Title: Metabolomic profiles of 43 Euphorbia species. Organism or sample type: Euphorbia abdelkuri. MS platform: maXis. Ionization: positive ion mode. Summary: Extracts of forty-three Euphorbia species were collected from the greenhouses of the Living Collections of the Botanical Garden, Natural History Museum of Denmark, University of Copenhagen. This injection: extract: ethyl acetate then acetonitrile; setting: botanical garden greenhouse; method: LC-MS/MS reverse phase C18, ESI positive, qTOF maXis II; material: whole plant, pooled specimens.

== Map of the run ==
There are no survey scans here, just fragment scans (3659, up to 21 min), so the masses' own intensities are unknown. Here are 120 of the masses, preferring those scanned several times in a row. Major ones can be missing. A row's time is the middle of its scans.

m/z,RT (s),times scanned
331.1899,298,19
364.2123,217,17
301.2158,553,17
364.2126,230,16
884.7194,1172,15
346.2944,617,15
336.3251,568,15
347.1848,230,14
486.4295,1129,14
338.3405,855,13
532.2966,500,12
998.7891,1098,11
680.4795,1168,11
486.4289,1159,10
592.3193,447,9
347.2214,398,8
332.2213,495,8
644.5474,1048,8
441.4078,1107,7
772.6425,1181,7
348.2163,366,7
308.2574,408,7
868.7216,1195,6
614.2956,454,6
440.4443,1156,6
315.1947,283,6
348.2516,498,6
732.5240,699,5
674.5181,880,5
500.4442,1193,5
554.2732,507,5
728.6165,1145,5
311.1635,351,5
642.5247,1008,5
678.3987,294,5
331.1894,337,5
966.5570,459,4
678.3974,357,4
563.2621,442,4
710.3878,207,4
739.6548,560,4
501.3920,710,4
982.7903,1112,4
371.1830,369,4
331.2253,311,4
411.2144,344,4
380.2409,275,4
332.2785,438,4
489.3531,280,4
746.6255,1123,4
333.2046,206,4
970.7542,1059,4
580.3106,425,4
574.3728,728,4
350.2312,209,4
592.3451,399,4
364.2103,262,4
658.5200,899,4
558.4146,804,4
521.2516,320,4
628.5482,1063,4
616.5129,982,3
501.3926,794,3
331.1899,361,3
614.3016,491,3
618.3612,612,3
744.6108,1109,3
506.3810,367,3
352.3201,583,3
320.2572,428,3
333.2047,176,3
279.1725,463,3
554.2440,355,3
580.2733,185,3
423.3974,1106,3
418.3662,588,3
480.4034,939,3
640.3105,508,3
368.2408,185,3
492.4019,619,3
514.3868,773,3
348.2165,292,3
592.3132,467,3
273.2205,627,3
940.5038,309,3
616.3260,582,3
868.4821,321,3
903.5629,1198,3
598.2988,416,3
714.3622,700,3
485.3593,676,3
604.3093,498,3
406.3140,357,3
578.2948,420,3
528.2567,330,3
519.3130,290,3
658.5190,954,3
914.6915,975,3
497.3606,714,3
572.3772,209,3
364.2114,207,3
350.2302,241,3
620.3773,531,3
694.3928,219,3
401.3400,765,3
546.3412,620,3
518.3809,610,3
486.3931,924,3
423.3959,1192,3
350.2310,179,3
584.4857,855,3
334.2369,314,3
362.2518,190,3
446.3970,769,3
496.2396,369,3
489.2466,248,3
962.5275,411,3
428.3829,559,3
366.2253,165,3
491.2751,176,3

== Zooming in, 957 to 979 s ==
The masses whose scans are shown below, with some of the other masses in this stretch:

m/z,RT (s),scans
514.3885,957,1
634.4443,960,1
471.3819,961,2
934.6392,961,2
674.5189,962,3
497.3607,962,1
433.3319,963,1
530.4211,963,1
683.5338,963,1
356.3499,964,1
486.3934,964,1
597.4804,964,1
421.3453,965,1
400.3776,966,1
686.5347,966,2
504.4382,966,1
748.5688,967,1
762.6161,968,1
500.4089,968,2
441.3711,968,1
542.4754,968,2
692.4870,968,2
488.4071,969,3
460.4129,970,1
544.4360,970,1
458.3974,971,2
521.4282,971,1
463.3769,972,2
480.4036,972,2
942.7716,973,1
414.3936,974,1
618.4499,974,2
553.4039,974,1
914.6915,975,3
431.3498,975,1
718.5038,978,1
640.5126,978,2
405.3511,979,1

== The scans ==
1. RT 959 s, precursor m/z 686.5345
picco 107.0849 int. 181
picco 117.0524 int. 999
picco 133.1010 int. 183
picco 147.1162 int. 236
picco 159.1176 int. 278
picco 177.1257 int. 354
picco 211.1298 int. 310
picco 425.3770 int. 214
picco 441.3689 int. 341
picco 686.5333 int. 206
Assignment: Small ions: 147.1162 C11H15+, 133.1010 C10H13+, 107.0849 C8H11+. No formula scored well. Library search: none.

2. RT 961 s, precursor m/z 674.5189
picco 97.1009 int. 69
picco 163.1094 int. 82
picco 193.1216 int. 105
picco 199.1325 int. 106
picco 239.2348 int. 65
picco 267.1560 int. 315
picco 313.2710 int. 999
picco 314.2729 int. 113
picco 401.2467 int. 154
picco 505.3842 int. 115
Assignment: C37H72NO9+; most likely C37H68O9 as [M+NH4]+. No structure assigned.
Annotated peaks: m/z 313.2710 C19H37O3+; m/z 239.2348 C16H31O+; m/z 199.1325 C11H19O3+; m/z 193.1216 C12H17O2+; m/z 97.1009 C7H13+

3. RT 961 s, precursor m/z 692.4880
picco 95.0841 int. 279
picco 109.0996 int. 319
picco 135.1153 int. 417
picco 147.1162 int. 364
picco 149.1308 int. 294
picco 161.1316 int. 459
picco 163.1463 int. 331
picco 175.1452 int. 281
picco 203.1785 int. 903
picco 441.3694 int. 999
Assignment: Small ions: 163.1463 C12H19+, 161.1316 C12H17+, 147.1162 C11H15+, 135.1153 C10H15+, 95.0841 C7H11+. No formula scored well. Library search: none.

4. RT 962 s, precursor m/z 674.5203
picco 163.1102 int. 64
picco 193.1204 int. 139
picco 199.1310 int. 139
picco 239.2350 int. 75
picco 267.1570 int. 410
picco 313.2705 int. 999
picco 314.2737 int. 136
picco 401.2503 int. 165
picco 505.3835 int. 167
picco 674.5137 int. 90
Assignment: C37H72NO9+; most likely C37H68O9 as [M+NH4]+. No structure assigned.
Annotated peaks: m/z 674.5137 C37H72NO9+ precursor; m/z 401.2503 C21H37O7+; m/z 313.2705 C19H37O3+; m/z 267.1570 C15H23O4+; m/z 239.2350 C16H31O+; m/z 199.1310 C11H19O3+; m/z 193.1204 C12H17O2+; m/z 163.1102 C11H15O+

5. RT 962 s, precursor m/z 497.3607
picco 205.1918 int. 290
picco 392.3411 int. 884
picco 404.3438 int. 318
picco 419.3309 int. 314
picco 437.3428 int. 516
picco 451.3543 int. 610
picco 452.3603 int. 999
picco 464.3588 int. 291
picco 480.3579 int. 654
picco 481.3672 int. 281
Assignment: Ion formula probably C32H49O4+.

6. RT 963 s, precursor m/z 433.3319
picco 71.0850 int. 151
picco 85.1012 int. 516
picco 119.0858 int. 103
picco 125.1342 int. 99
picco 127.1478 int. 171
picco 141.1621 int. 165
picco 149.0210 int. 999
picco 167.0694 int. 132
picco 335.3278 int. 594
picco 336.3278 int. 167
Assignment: Small ions: 141.1621 C10H21+, 127.1478 C9H19+, 85.1012 C6H13+, 71.0850 C5H11+. No formula scored well. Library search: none.

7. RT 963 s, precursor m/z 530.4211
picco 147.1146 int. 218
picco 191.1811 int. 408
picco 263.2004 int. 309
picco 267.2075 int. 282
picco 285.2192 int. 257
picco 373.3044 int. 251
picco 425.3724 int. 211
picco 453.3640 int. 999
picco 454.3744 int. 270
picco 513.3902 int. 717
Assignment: No formula scored well. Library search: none.

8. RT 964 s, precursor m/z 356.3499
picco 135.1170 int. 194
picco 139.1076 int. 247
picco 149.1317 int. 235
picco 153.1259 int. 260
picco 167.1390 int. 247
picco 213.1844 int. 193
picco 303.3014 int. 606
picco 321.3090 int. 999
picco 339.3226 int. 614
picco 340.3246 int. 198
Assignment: Losses from the precursor: NH3 to 339.3226. No formula scored well. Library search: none.

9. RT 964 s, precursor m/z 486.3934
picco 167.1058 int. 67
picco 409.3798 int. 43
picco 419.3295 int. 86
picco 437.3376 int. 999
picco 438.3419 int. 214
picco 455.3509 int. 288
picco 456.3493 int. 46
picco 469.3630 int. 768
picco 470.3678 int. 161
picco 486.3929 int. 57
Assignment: Losses from the precursor: CH5N to 455.3509. Ranked ion formulas (unconfirmed): C31H52NO3+, score 0.85. Under C31H52NO3+: peaks explained: 469.3630 C31H49O3+, 455.3509 C30H47O3+, 437.3376 C30H45O2+, 419.3295 C30H43O+, 409.3798 C30H49+, 167.1058 C10H15O2+. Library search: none.

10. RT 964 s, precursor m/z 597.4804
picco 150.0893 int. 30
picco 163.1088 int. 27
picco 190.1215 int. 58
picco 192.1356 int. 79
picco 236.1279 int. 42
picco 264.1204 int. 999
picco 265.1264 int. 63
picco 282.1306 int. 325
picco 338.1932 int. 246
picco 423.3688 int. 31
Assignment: Ion formula probably C34H65N2O6+.
Annotated peaks: m/z 282.1306 C14H20NO5+; m/z 264.1204 C14H18NO4+; m/z 190.1215 C12H16NO+

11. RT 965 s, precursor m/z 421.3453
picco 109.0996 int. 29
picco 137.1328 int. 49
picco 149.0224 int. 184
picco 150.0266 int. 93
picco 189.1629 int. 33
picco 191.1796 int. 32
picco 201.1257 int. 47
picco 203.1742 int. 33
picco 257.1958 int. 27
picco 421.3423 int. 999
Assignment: Ion formula probably C30H45O+. This ion alone may not settle the call.

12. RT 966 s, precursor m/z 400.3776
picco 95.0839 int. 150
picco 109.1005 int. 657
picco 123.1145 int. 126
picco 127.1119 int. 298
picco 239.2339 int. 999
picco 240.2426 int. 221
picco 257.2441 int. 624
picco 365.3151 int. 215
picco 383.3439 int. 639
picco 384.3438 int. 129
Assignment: Small ions: 109.1005 C8H13+. No formula scored well. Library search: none.

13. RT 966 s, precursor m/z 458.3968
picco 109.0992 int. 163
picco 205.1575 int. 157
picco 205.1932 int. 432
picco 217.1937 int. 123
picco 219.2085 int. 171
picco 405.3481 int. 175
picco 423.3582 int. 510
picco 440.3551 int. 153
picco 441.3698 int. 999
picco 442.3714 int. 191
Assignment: The ion is C30H52NO2+.
Annotated peaks: m/z 441.3698 C30H49O2+; m/z 423.3582 C30H47O+; m/z 405.3481 C30H45+; m/z 219.2085 C16H27+; m/z 217.1937 C16H25+; m/z 205.1932 C15H25+; m/z 205.1575 C14H21O+

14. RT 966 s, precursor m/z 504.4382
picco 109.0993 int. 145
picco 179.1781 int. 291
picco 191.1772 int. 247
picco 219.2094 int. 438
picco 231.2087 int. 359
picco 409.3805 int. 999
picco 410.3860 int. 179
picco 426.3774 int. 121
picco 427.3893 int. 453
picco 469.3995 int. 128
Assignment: C32H58NO3+; most likely C32H54O3 as [M+NH4]+. No structure assigned.
Annotated peaks: m/z 469.3995 C32H53O2+; m/z 427.3893 C30H51O+; m/z 409.3805 C30H49+; m/z 231.2087 C17H27+; m/z 219.2094 C16H27+; m/z 179.1781 C13H23+

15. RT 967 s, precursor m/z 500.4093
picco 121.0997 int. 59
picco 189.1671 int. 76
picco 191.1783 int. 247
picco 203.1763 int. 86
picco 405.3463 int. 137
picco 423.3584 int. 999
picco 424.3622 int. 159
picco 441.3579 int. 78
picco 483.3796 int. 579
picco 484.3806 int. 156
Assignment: C32H54NO3+; most likely C32H50O3 as [M+NH4]+. No structure assigned.
Annotated peaks: m/z 483.3796 C32H51O3+; m/z 423.3584 C30H47O+

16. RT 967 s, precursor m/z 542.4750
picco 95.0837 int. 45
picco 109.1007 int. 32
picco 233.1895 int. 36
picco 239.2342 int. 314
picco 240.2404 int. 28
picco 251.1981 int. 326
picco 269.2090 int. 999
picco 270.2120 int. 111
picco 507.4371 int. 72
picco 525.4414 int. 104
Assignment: C32H64NO5+; most likely C32H60O5 as [M+NH4]+. No structure assigned.
Annotated peaks: m/z 507.4371 C32H59O4+; m/z 269.2090 C16H29O3+; m/z 251.1981 C16H27O2+; m/z 239.2342 C16H31O+

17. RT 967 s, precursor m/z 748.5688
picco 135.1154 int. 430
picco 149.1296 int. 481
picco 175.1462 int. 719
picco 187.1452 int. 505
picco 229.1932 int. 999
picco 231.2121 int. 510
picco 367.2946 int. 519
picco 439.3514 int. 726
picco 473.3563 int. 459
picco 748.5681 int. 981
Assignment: Small ions: 135.1154 C10H15+. No formula scored well. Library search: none.

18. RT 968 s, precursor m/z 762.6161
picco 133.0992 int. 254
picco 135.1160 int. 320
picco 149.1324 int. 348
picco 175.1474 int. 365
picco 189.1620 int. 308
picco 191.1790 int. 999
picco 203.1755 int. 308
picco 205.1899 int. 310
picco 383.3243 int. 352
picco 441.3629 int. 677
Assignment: Small ions: 135.1160 C10H15+. No formula scored well. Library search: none.

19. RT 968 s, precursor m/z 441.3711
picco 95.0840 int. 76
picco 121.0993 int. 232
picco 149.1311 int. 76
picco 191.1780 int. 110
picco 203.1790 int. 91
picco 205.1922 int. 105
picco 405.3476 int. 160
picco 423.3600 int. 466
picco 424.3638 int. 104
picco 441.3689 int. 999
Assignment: The ion is C30H49O2+.
Annotated peaks: m/z 441.3689 C30H49O2+ precursor; m/z 423.3600 C30H47O+; m/z 405.3476 C30H45+; m/z 203.1790 C15H23+; m/z 95.0840 C7H11+

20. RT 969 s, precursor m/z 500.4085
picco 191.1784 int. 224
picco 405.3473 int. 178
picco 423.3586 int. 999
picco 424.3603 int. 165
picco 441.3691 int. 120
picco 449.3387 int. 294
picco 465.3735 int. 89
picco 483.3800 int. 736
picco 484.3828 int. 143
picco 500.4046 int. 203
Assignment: C32H54NO3+; most likely C32H50O3 as [M+NH4]+. No structure assigned. Likely class: Prenol lipids.
Annotated peaks: m/z 500.4046 C32H54NO3+ precursor; m/z 483.3800 C32H51O3+; m/z 441.3691 C30H49O2+; m/z 423.3586 C30H47O+; m/z 405.3473 C30H45+

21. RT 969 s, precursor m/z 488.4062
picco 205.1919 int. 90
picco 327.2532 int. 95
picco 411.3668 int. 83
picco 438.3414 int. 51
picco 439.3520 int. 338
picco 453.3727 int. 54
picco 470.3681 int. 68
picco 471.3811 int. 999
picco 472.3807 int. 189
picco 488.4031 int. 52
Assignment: C31H54NO3+; most likely C31H50O3 as [M+NH4]+. No structure assigned.
Annotated peaks: m/z 488.4031 C31H54NO3+ precursor; m/z 471.3811 C31H51O3+

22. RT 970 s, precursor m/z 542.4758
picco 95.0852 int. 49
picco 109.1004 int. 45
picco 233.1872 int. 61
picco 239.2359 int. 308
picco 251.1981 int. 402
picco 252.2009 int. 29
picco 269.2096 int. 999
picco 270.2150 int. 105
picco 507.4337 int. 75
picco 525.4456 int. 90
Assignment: C32H64NO5+; most likely C32H60O5 as [M+NH4]+. No structure assigned.
Annotated peaks: m/z 525.4456 C32H61O5+; m/z 269.2096 C16H29O3+; m/z 251.1981 C16H27O2+; m/z 239.2359 C16H31O+; m/z 109.1004 C8H13+; m/z 95.0852 C7H11+

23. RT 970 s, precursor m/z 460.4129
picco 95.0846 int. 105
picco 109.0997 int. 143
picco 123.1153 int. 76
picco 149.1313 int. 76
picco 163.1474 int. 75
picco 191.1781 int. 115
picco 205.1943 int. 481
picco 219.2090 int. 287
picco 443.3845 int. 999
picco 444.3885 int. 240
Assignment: The ion is C30H54NO2+.
Annotated peaks: m/z 443.3845 C30H51O2+; m/z 219.2090 C16H27+; m/z 205.1943 C15H25+; m/z 163.1474 C12H19+; m/z 123.1153 C9H15+; m/z 109.0997 C8H13+; m/z 95.0846 C7H11+

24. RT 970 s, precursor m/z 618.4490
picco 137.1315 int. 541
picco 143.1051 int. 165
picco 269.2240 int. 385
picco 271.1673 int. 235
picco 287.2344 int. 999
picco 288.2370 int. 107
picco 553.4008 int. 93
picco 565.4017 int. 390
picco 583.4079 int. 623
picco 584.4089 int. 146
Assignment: C40H60NO4+; most likely C40H56O4 as [M+NH4]+. No structure assigned. Likely class: Prenol lipids.
Annotated peaks: m/z 583.4079 C40H55O3+; m/z 565.4017 C40H53O2+; m/z 553.4008 C39H53O2+; m/z 287.2344 C20H31O+; m/z 271.1673 C18H23O2+; m/z 269.2240 C20H29+; m/z 143.1051 C8H15O2+; m/z 137.1315 C10H17+

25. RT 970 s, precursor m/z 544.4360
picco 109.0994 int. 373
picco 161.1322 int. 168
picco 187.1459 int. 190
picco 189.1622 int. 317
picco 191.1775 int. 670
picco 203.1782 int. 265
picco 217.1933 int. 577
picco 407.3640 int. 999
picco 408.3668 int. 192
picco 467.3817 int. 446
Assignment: C34H58NO4+; most likely C34H54O4 as [M+NH4]+. No structure assigned.
Annotated peaks: m/z 407.3640 C30H47+; m/z 217.1933 C16H25+; m/z 203.1782 C15H23+; m/z 189.1622 C14H21+; m/z 161.1322 C12H17+

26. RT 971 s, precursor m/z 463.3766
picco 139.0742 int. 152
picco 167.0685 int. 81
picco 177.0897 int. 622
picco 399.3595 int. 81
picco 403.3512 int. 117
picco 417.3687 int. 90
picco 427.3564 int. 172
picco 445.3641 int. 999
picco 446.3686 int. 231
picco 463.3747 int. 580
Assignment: The ion is C29H51O4+.
Annotated peaks: m/z 463.3747 C29H51O4+ precursor; m/z 445.3641 C29H49O3+; m/z 417.3687 C28H49O2+; m/z 399.3595 C28H47O+; m/z 177.0897 C11H13O2+; m/z 167.0685 C9H11O3+; m/z 139.0742 C8H11O2+

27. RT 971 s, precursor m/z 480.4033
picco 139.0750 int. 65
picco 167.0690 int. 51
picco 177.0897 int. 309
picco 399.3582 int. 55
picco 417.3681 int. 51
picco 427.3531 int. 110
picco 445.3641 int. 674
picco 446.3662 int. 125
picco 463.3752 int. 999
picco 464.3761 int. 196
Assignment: C29H54NO4+; most likely C29H50O4 as [M+NH4]+. No structure assigned.
Chance of each structure for C29H50O4 [M+NH4]+: CC1=C(CCC(C)(O)CCCC(C)CCCC(C)CCCC(C)C)C(=O)C2(C)OC2(C)C1=O, p=16%; Alpha-Tocospiro A, CC(=O)C1(O)C(C)=C(C)C(=O)C12CCC(C)(CCCC(C)CCCC(C)CCCC(C)C)O2, p=15%; CC1=C(C)C(=O)C2(CCC(C)(O)CCCC(C)CCCC(C)CCCC(C)C)OC2(C)C1=O, p=10%; CC1=C2CCC(C)(CCCC(C)CCCC(C)CCCC(C)C)OC23OC3(C)C(C)(O)C1=O, p=7%; CC(=O)C12OC(C)(CCCC(C)CCCC(C)CCCC(C)C)CCC1(O)C(=O)C(C)=C2C, p=5%; not listed, p=47%
Annotated peaks: m/z 463.3752 C29H51O4+; m/z 445.3641 C29H49O3+; m/z 427.3531 C29H47O2+; m/z 417.3681 C28H49O2+; m/z 399.3582 C28H47O+; m/z 177.0897 C11H13O2+; m/z 167.0690 C9H11O3+; m/z 139.0750 C8H11O2+

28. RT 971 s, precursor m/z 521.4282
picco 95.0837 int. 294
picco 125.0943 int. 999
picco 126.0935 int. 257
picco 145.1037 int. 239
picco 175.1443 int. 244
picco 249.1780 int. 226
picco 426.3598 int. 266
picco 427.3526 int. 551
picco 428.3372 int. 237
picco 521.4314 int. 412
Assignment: The ion is C31H57N2O4+. This ion alone may not settle the call.

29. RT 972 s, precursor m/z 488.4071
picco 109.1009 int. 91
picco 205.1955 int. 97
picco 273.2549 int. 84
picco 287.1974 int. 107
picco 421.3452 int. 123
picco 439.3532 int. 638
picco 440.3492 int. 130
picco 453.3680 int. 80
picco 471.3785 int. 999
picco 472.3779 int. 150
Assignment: C31H54NO3+; most likely C31H50O3 as [M+NH4]+. No structure assigned.
Annotated peaks: m/z 471.3785 C31H51O3+; m/z 453.3680 C31H49O2+; m/z 440.3492 C29H46NO2+; m/z 439.3532 C30H47O2+; m/z 421.3452 C30H45O+; m/z 287.1974 C19H27O2+; m/z 273.2549 C20H33+; m/z 109.1009 C8H13+

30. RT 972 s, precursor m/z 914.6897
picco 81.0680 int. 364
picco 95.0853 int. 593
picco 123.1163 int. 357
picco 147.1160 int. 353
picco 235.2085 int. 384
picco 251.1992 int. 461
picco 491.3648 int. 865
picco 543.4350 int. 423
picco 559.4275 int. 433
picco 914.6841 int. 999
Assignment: Small ions: 147.1160 C11H15+, 123.1163 C9H15+, 95.0853 C7H11+. No formula scored well. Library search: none.

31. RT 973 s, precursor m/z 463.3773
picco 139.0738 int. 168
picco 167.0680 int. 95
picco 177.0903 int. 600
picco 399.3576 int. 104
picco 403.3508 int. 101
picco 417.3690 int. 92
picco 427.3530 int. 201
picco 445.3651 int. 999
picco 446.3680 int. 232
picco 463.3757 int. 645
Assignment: Elutes with scan 27, and together they fit one molecule, C29H50O4, as [M+NH4]+ there and [M+H]+ here. So this ion is probably C29H51O4+.
Annotated peaks: m/z 463.3757 C29H51O4+ precursor; m/z 445.3651 C29H49O3+; m/z 427.3530 C29H47O2+; m/z 417.3690 C28H49O2+; m/z 399.3576 C28H47O+; m/z 177.0903 C11H13O2+; m/z 139.0738 C8H11O2+

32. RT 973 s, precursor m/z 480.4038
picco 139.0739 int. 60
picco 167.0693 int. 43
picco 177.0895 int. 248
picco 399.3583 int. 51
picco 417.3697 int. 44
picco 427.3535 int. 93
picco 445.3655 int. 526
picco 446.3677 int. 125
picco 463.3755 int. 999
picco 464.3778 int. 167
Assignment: C29H54NO4+; most likely C29H50O4 as [M+NH4]+. No structure assigned.
Chance of each structure for C29H50O4 [M+NH4]+: CC1=C(CCC(C)(O)CCCC(C)CCCC(C)CCCC(C)C)C(=O)C2(C)OC2(C)C1=O, p=16%; Alpha-Tocospiro A, CC(=O)C1(O)C(C)=C(C)C(=O)C12CCC(C)(CCCC(C)CCCC(C)CCCC(C)C)O2, p=15%; CC1=C(C)C(=O)C2(CCC(C)(O)CCCC(C)CCCC(C)CCCC(C)C)OC2(C)C1=O, p=10%; CC1=C2CCC(C)(CCCC(C)CCCC(C)CCCC(C)C)OC23OC3(C)C(C)(O)C1=O, p=7%; CC(=O)C12OC(C)(CCCC(C)CCCC(C)CCCC(C)C)CCC1(O)C(=O)C(C)=C2C, p=5%; not listed, p=47%
Annotated peaks: m/z 463.3755 C29H51O4+; m/z 445.3655 C29H49O3+; m/z 427.3535 C29H47O2+; m/z 417.3697 C28H49O2+; m/z 399.3583 C28H47O+; m/z 177.0895 C11H13O2+; m/z 167.0693 C9H11O3+; m/z 139.0739 C8H11O2+

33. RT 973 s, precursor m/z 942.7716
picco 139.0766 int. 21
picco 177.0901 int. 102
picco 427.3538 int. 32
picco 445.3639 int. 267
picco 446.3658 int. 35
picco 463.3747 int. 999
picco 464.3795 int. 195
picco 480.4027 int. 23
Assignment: Elutes with scan 27, and together they fit one molecule, C29H50O4, as [M+NH4]+ there and [2M+NH4]+ here. The ion is then C58H104NO8+.
Annotated peaks: m/z 463.3747 C29H51O4+; m/z 445.3639 C29H49O3+; m/z 177.0901 C11H13O2+

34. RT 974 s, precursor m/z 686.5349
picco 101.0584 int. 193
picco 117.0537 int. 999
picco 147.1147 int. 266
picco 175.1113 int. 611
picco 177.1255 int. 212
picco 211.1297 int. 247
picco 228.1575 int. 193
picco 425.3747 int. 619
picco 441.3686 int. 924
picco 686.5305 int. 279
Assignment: Small ions: 117.0537 C5H9O3+. No formula scored well. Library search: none.

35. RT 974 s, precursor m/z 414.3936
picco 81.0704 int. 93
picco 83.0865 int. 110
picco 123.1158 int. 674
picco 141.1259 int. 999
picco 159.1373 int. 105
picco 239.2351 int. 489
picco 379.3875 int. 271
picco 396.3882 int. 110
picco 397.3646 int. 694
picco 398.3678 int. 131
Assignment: C25H52NO3+; most likely C25H48O3 as [M+NH4]+. No structure assigned.
Annotated peaks: m/z 397.3646 C25H49O3+; m/z 239.2351 C16H31O+; m/z 159.1373 C9H19O2+; m/z 141.1259 C9H17O+; m/z 123.1158 C9H15+

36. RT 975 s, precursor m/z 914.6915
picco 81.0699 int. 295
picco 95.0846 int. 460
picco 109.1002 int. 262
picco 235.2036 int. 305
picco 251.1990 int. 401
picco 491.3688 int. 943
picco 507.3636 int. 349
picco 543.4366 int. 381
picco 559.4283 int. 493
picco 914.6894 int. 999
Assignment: Small ions: 109.1002 C8H13+, 95.0846 C7H11+, 81.0699 C6H9+. No formula scored well. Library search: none.

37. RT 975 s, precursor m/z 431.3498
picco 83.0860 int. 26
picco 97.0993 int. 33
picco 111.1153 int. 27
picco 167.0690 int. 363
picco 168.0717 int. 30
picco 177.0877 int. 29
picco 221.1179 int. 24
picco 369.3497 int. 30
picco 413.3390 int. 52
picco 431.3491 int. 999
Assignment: The ion is C28H47O3+.
Annotated peaks: m/z 431.3491 C28H47O3+ precursor; m/z 413.3390 C28H45O2+; m/z 369.3497 C27H45+; m/z 167.0690 C9H11O3+; m/z 111.1153 C8H15+

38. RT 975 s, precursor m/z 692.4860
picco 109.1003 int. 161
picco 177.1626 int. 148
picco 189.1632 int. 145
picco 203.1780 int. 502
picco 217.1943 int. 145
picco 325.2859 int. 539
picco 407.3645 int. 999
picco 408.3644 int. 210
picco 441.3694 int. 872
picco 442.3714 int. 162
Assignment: Small ions: 109.1003 C8H13+. No formula scored well. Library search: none.

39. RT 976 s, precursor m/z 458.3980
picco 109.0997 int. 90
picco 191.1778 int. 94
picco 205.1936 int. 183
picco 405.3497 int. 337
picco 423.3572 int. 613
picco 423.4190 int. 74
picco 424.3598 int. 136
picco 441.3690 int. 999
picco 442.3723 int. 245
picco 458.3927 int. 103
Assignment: C30H52NO2+; most likely C30H48O2 as [M+NH4]+. No structure assigned.
Annotated peaks: m/z 458.3927 C30H52NO2+ precursor; m/z 441.3690 C30H49O2+; m/z 405.3497 C30H45+; m/z 205.1936 C15H25+; m/z 109.0997 C8H13+

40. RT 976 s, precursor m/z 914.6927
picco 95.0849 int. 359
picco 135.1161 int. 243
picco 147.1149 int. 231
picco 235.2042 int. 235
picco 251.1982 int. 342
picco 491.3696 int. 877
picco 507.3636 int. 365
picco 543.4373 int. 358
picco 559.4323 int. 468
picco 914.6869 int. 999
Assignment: Small ions: 135.1161 C10H15+, 95.0849 C7H11+. No formula scored well. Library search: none.

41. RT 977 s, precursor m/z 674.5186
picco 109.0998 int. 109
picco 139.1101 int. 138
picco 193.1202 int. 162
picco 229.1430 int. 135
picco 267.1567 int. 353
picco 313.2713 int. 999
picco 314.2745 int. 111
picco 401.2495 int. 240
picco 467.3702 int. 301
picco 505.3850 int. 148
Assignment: C37H72NO9+; most likely C37H68O9 as [M+NH4]+. No structure assigned.
Annotated peaks: m/z 467.3702 C28H51O5+; m/z 401.2495 C21H37O7+; m/z 313.2713 C19H37O3+; m/z 267.1567 C15H23O4+; m/z 229.1430 C12H21O4+; m/z 193.1202 C12H17O2+; m/z 139.1101 C9H15O+; m/z 109.0998 C8H13+

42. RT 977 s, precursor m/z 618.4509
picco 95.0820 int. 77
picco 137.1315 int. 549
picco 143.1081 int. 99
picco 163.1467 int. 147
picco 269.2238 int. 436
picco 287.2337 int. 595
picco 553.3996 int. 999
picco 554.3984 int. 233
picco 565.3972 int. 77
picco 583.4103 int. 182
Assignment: C40H60NO4+; most likely C40H56O4 as [M+NH4]+. No structure assigned.
Annotated peaks: m/z 583.4103 C40H55O3+; m/z 553.3996 C39H53O2+; m/z 287.2337 C20H31O+; m/z 269.2238 C20H29+; m/z 163.1467 C12H19+; m/z 137.1315 C10H17+

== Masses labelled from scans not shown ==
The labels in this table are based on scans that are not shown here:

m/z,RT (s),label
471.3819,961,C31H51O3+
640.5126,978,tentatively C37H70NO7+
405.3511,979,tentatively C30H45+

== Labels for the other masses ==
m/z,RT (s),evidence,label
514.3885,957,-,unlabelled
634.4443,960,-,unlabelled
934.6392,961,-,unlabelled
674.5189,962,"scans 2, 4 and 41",probably C37H68O9 [M+NH4]+
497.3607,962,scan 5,tentatively C32H49O4+
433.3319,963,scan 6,unlabelled
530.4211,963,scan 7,unlabelled
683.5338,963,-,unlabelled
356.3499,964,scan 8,unlabelled
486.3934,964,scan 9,unlabelled
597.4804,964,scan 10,tentatively C34H65N2O6+
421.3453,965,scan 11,tentatively C30H45O+
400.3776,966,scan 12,unlabelled
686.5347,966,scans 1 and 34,unlabelled
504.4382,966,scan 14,probably C32H54O3 [M+NH4]+
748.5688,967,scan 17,unlabelled
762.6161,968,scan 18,unlabelled
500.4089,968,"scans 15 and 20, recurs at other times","probably C32H50O3 [M+NH4]+ (perhaps background, or a peak's tail)"
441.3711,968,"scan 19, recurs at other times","C30H49O2+ (perhaps background, or a peak's tail)"
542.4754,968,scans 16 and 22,probably C32H60O5 [M+NH4]+
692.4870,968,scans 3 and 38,unlabelled
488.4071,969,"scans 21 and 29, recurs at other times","probably C31H50O3 [M+NH4]+ (perhaps background, or a peak's tail)"
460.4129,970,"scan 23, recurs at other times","C30H54NO2+ (perhaps background, or a peak's tail)"
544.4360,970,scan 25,probably C34H54O4 [M+NH4]+
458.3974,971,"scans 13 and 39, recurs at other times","probably C30H48O2 [M+NH4]+ (perhaps background, or a peak's tail)"
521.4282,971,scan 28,probably C31H57N2O4+
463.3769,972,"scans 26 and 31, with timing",probably [M+H]+ of the molecule that gives 480.4036 (C29H50O4)
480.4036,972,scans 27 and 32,probably C29H50O4 [M+NH4]+
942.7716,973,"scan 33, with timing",probably [2M+NH4]+ of the molecule that gives 480.4036 (C29H50O4)
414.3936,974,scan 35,probably C25H48O3 [M+NH4]+
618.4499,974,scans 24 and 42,probably C40H56O4 [M+NH4]+
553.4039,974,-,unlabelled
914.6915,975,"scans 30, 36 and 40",unlabelled
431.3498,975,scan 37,C28H47O3+
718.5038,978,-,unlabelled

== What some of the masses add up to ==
- At 972 s, 3 masses probably come from one molecule, C29H50O4: 480.4036 [M+NH4]+, 463.3769 [M+H]+ and 942.7716 [2M+NH4]+.